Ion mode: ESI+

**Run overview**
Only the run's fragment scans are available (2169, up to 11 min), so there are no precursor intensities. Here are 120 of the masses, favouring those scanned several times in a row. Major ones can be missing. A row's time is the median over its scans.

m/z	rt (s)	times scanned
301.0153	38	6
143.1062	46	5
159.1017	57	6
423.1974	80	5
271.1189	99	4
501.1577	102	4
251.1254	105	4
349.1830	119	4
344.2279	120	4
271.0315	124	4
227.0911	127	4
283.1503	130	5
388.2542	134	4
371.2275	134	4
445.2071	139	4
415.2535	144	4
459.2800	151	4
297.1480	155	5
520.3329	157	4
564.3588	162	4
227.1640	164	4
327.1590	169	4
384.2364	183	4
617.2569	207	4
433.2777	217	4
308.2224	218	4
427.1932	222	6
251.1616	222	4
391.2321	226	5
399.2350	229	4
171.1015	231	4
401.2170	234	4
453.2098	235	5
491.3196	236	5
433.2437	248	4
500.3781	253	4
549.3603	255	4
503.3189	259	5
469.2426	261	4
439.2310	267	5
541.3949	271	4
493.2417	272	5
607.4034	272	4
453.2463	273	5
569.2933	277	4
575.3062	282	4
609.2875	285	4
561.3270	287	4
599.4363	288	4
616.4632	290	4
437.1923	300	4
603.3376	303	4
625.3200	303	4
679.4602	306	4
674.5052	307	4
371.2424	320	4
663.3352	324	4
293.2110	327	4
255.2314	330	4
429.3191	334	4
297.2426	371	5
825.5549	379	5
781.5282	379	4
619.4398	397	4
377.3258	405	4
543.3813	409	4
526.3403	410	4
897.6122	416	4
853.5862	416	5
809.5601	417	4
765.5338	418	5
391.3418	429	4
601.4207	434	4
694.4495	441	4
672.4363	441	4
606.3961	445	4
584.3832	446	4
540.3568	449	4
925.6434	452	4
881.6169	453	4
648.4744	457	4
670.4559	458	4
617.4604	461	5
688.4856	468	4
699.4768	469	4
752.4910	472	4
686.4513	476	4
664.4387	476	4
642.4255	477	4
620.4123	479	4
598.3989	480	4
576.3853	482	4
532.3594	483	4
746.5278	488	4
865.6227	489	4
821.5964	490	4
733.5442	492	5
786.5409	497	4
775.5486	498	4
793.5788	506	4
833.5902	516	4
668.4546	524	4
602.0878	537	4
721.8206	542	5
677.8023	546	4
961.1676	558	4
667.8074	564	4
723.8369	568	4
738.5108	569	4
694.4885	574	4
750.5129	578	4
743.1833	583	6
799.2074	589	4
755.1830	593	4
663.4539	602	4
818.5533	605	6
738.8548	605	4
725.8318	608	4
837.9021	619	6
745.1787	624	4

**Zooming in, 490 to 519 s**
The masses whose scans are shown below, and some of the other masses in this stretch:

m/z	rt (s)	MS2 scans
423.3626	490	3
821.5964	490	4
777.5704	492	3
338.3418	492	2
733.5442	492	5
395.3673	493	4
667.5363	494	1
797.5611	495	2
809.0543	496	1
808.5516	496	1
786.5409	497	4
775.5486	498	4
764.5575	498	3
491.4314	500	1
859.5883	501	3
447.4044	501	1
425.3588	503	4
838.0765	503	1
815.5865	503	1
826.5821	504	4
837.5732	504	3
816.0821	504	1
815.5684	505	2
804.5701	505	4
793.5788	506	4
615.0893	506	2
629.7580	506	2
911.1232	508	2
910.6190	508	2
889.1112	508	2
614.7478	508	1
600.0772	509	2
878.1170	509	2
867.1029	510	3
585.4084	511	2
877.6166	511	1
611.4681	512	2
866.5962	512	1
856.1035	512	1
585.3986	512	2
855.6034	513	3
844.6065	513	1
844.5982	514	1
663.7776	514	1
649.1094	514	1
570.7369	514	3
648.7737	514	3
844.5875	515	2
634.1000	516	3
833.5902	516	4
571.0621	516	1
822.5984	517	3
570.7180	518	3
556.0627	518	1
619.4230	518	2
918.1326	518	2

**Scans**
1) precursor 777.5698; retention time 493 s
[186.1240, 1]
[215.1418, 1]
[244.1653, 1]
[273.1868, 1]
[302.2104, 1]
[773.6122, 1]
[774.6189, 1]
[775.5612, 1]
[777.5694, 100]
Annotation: Composition C40H82NaO12+; not identified further. This ion alone may not settle the call.

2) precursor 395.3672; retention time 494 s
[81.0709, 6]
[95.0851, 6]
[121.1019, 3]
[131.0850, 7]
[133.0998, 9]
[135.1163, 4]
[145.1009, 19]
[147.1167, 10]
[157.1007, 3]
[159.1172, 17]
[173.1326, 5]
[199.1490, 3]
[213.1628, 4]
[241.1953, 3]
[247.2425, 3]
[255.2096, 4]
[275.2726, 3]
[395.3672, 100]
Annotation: Best ion formula, uncertain: C29H47+. (p = 0.88). Likely class: Steroids and steroid derivatives.
Possible structures (probability): 0.19 Ikshusterol, CCC(CCC(C)C1CCC2C3C(O)C=C4CC(O)CCC4(C)C3CCC12C)C(C)C as [M+H-2H2O]+ | 0.04 Stigmast-4-ene-3,6-diol, CCC(CCC(C)C1CCC2C3CC(O)C4=CC(O)CCC4(C)C3CCC12C)C(C)C as [M+H-2H2O]+ | 0.04 CCC(CCC(C)C1CCC2C3C=CC4=CC=CCC4(C)C3CCC12C)C(C)C as [M+H]+ | 0.73 not listed
Annotated peaks: 95.0851 C7H11+ | 121.1019 C9H13+ | 131.0850 C10H11+ | 135.1163 C10H15+ | 145.1009 C11H13+ | 147.1167 C11H15+ | 157.1007 C12H13+ | 159.1172 C12H15+ | 173.1326 C13H17+ | 213.1628 C16H21+ | 241.1953 C18H25+ | 247.2425 C18H31+ | 255.2096 C19H27+ | 275.2726 C20H35+ | 395.3672 C29H47+ precursor

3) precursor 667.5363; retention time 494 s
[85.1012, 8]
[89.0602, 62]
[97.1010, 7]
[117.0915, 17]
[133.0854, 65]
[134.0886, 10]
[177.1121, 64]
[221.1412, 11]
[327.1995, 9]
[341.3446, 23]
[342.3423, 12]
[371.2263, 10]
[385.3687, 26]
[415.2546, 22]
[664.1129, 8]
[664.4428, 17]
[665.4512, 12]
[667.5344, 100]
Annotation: Tentatively CCCCCCCCCCCCCCCCCCOCCOCCOCCOCCOCCOCCOCCOCCOCCO or a related isomer (C36H74O10, [M+H]+). (p = 0.50).
Possible structures for C36H74O10 [M+H]+ (probability): 0.40 CCCCCCCCCCCCCCCCCCOCCOCCOCCOCCOCCOCCOCCOCCOCCO | 0.60 not listed
Annotated peaks: 85.1012 C6H13+ | 97.1010 C7H13+ | 117.0915 C6H13O2+ | 371.2263 C16H35O9+ | 385.3687 C24H49O3+ | 415.2546 C18H39O10+ | 667.5344 C36H75O10+ precursor

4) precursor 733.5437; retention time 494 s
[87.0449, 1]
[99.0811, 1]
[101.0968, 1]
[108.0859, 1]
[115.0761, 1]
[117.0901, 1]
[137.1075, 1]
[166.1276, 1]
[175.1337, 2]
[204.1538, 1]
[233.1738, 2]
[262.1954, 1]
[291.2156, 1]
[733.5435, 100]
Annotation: Tentatively CCCCCCCCCCCCCCCCCCOCCOCCOCCOCCOCCOCCOCCOCCOCCOCCO or a related isomer (C38H78O11, [M+Na]+). (p = 0.51). Likely class: Organooxygen compounds. This ion alone may not settle the call.
Annotated peaks: 87.0449 C4H7O2+ | 99.0811 C6H11O+ | 101.0968 C6H13O+ | 115.0761 C6H11O2+ | 117.0901 C6H13O2+ | 175.1337 C9H19O3+ | 233.1738 C12H25O4+ | 291.2156 C15H31O5+ | 733.5435 C38H78NaO11+ precursor

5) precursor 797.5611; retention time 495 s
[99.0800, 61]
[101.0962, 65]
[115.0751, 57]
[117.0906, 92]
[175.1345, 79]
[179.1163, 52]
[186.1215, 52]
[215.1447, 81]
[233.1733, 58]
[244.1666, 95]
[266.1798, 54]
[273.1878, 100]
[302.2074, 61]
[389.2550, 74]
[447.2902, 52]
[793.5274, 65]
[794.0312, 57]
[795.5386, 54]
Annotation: Fragments with one fitting formula: 115.0751 C6H11O2+, 101.0962 C6H13O+. No formula scored well. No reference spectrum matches.

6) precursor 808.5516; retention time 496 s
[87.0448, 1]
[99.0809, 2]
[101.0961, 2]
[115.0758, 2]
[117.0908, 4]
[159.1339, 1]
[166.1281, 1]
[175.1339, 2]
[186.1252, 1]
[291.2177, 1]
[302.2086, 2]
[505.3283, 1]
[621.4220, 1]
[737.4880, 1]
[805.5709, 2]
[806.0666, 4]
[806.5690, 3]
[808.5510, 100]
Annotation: Fragments with one fitting formula: 117.0908 C6H13O2+, 115.0758 C6H11O2+, 101.0961 C6H13O+, 99.0809 C6H11O+. No formula scored well. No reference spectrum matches.

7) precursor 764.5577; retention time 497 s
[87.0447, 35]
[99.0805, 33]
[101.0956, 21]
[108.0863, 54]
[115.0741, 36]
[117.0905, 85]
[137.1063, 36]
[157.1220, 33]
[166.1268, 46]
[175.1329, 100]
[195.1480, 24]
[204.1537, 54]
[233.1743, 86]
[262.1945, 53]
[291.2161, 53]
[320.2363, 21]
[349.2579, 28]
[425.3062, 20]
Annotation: A weak lead: PC O-36:6, C44H78NO7P, [M+H]+. This scan alone may not settle the call. (p = 0.69).
Annotated peaks: 87.0447 C4H7O2+ | 99.0805 C6H11O+ | 101.0956 C6H13O+ | 117.0905 C6H13O2+ | 157.1220 C9H17O2+ | 175.1329 C9H19O3+ | 233.1743 C12H25O4+ | 320.2363 C23H30N+ | 425.3062 C28H41O3+

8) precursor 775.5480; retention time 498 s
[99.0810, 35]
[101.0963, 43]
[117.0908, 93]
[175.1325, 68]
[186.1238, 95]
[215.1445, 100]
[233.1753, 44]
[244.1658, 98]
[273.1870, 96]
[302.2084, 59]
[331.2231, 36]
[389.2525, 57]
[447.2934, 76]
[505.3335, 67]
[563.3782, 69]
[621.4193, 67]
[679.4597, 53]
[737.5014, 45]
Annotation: Fragments with one fitting formula: 117.0908 C6H13O2+, 101.0963 C6H13O+, 99.0810 C6H11O+. No formula scored well. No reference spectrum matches.

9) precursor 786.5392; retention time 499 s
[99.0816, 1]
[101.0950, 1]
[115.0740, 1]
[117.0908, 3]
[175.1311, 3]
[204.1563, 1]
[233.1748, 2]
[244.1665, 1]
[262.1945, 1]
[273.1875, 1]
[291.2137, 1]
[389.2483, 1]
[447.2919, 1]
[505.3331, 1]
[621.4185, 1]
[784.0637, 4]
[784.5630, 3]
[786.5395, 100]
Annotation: Elutes with scan 7, and the two masses fit one molecule, C44H78NO7P, as [M+H]+ there and [M+Na]+ here. From this scan alone: Best ion formula, uncertain: C46H77NO7P+. This scan alone may not settle the call.

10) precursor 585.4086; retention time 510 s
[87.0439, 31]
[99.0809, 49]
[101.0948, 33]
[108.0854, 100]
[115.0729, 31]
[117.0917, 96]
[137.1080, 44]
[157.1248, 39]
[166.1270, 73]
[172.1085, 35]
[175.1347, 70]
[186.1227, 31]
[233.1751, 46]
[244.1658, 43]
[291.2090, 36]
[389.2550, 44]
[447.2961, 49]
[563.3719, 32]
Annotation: Fragments with one fitting formula: 117.0917 C6H13O2+, 99.0809 C6H11O+, 87.0439 C4H7O2+. No formula scored well. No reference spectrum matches.

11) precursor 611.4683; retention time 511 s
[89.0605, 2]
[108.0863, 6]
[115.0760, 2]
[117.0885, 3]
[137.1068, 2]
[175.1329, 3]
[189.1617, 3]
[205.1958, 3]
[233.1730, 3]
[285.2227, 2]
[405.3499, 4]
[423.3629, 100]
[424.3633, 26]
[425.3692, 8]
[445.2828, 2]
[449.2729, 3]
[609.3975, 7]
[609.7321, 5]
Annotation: Best ion formula, uncertain: C39H63O5+. This scan alone may not settle the call. (p = 0.82).
Annotated peaks: 423.3629 C30H47O+

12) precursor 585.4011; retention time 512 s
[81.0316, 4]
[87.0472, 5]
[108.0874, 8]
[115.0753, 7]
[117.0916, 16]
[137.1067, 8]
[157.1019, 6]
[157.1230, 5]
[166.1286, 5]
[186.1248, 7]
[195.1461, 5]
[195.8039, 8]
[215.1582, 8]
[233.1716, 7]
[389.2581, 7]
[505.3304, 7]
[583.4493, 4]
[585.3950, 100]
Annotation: Fragments with one fitting formula: 137.1067 C8H13N2+, 117.0916 C6H13O2+, 115.0753 C6H11O2+. No formula scored well. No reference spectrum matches.

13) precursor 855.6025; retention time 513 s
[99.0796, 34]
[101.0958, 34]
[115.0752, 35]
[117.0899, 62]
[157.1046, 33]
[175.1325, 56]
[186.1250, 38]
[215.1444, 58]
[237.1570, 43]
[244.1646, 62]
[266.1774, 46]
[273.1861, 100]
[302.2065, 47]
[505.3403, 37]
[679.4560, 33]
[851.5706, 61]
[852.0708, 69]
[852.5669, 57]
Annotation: Fragments with one fitting formula: 115.0752 C6H11O2+, 101.0958 C6H13O+. No formula scored well. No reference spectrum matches.

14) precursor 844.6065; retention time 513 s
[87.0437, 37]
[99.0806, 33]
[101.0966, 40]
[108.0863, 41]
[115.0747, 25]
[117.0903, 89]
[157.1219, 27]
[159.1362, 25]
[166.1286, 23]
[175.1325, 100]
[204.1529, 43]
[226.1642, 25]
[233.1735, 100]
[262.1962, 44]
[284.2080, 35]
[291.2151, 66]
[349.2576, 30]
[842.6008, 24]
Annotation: Fragments with one fitting formula: 101.0966 C6H13O+, 99.0806 C6H11O+, 87.0437 C4H7O2+. No formula scored well. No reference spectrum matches.

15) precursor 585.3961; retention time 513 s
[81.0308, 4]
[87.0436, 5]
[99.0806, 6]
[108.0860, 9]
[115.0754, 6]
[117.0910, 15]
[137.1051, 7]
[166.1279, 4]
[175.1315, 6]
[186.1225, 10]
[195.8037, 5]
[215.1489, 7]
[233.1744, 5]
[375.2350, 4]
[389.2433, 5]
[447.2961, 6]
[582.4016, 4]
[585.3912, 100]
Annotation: Fragments with one fitting formula: 117.0910 C6H13O2+, 115.0754 C6H11O2+, 99.0806 C6H11O+, 87.0436 C4H7O2+. No formula scored well. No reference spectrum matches.

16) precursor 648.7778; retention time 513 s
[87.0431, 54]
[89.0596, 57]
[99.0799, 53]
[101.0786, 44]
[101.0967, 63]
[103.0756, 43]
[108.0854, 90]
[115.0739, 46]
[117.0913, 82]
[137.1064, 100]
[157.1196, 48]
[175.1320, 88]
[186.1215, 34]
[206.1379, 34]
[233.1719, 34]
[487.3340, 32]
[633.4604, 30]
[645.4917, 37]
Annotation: Fragments with one fitting formula: 117.0913 C6H13O2+, 103.0756 C5H11O2+, 101.0967 C6H13O+, 89.0596 C4H9O2+. Commonly read as 89.0596 (polyethylene glycol unit), though other structures fit. No formula scored well. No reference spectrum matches.

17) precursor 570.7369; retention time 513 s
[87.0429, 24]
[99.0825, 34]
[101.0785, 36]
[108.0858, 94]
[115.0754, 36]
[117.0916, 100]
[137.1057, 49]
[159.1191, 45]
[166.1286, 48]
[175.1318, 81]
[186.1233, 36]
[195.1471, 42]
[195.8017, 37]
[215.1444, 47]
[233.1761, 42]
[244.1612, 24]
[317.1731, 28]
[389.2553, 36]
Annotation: Fragments with one fitting formula: 117.0916 C6H13O2+, 115.0754 C6H11O2+. No formula scored well. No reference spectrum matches.

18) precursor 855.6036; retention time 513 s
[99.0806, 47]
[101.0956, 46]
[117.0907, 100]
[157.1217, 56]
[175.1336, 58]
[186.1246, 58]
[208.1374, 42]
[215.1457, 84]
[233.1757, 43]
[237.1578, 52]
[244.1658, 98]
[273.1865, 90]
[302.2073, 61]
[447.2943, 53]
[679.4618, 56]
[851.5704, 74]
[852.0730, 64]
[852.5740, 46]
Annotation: Fragments with one fitting formula: 117.0907 C6H13O2+, 99.0806 C6H11O+. No formula scored well. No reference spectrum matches.

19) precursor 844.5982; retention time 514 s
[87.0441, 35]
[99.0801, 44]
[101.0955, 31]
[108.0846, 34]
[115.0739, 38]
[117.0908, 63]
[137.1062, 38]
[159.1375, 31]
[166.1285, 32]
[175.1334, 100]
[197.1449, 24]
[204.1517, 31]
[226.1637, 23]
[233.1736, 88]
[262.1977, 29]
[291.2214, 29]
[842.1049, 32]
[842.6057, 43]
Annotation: Fragments with one fitting formula: 117.0908 C6H13O2+, 87.0441 C4H7O2+. No formula scored well. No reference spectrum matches.

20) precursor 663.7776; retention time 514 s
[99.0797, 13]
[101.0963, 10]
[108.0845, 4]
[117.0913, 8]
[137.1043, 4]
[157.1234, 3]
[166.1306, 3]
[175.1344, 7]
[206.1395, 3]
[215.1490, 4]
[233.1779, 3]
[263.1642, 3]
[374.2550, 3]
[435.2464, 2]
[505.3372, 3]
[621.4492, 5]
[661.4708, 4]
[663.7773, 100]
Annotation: Fragments with one fitting formula: 117.0913 C6H13O2+, 101.0963 C6H13O+. No formula scored well. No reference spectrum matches.

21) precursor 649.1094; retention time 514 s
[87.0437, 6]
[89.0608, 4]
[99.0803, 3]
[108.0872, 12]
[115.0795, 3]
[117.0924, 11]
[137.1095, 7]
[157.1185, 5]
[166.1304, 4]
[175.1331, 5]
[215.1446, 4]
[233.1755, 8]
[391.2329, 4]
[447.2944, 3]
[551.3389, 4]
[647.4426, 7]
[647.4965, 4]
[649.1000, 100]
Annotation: Fragments with one fitting formula: 99.0803 C6H11O+, 87.0437 C4H7O2+. No formula scored well. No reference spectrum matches.

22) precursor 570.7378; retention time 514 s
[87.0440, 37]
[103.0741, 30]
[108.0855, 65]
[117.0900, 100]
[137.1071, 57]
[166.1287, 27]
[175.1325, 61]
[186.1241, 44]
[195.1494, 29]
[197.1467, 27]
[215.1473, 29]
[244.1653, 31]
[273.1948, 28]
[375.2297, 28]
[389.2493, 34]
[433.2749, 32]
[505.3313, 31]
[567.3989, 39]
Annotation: Fragments with one fitting formula: 137.1071 C8H13N2+, 87.0440 C4H7O2+. No formula scored well. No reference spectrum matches.

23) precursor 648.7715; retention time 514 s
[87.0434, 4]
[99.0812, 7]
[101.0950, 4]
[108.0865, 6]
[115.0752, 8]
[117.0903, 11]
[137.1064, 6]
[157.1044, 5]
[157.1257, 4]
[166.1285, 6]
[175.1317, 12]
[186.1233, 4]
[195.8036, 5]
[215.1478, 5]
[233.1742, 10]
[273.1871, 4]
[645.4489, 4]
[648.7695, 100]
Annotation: Fragments with one fitting formula: 115.0752 C6H11O2+, 87.0434 C4H7O2+. No formula scored well. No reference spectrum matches.

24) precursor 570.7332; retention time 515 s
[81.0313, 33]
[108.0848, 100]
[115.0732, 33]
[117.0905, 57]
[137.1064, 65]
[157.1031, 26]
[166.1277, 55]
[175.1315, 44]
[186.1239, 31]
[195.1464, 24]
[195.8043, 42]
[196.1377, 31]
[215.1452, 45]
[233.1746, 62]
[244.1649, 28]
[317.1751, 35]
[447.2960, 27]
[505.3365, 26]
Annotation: No formula scored well. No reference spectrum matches.

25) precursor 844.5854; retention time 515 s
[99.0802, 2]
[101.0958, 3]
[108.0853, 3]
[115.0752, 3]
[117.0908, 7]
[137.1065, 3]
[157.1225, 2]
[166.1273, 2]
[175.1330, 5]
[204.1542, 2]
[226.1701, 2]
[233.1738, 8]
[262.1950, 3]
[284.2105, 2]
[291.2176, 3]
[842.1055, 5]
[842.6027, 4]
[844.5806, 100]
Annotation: Best ion formula, uncertain: C47H84NNaO8P+.
Annotated peaks: 99.0802 C6H11O+ | 101.0958 C6H13O+ | 115.0752 C6H11O2+ | 117.0908 C6H13O2+ | 157.1225 C9H17O2+ | 175.1330 C9H19O3+ | 233.1738 C12H25O4+ | 291.2176 C15H31O5+ | 844.5806 C47H84NNaO8P+ precursor

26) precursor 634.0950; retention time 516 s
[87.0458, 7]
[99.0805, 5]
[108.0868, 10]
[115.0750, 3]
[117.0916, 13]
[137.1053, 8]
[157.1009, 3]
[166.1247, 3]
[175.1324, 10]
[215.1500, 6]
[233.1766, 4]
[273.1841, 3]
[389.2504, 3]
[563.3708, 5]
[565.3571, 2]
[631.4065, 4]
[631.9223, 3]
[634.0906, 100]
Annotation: Fragments with one fitting formula: 157.1009 C12H13+, 117.0916 C6H13O2+, 99.0805 C6H11O+. No formula scored well. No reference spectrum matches.

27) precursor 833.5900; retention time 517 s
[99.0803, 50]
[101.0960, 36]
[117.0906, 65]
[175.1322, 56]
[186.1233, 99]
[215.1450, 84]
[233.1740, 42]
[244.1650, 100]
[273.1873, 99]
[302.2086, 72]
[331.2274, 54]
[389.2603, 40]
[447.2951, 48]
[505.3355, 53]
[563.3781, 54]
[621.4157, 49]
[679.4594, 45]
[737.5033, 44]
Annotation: Fragments with one fitting formula: 101.0960 C6H13O+, 99.0803 C6H11O+. No formula scored well. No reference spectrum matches.

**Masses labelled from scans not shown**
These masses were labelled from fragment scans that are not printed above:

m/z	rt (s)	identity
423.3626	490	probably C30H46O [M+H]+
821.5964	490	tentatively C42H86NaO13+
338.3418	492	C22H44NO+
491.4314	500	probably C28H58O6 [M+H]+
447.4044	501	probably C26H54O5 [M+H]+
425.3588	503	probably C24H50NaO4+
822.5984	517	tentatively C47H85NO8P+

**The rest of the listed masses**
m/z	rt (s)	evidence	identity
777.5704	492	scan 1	probably C40H82NaO12+
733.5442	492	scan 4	tentatively CCCCCCCCCCCCCCCCCCOCCOCCOCCOCCOCCOCCOCCOCCOCCOCCO or an isomer, C38H78O11 [M+Na]+, usually a lab contaminant
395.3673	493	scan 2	tentatively C29H47+
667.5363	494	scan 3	tentatively CCCCCCCCCCCCCCCCCCOCCOCCOCCOCCOCCOCCOCCOCCOCCO or an isomer, C36H74O10 [M+H]+, usually a lab contaminant
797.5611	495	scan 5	unlabelled
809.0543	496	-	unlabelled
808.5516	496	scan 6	unlabelled
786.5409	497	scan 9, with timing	tentatively C46H77NO7P+, though it may just be [M+Na]+ of the molecule that gives 764.5575 (tentatively PC O-36:6)
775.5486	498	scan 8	unlabelled
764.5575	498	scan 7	tentatively PC O-36:6, C44H78NO7P [M+H]+
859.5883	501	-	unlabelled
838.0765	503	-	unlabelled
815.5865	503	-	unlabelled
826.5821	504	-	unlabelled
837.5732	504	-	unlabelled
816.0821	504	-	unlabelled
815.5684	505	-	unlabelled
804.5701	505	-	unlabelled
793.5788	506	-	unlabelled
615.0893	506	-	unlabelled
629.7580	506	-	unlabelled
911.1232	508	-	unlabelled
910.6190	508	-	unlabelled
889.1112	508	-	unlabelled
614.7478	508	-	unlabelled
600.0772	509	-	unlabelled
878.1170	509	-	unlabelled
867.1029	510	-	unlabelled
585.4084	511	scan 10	unlabelled
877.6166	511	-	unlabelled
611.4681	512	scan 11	tentatively C39H63O5+
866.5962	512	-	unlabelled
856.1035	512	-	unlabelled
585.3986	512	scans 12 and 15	unlabelled
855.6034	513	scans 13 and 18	unlabelled
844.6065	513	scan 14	unlabelled
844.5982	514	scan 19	unlabelled
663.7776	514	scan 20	unlabelled
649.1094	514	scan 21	unlabelled
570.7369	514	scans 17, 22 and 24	unlabelled
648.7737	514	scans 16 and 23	unlabelled
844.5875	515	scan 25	tentatively C47H84NNaO8P+
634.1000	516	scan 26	unlabelled
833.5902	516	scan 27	unlabelled
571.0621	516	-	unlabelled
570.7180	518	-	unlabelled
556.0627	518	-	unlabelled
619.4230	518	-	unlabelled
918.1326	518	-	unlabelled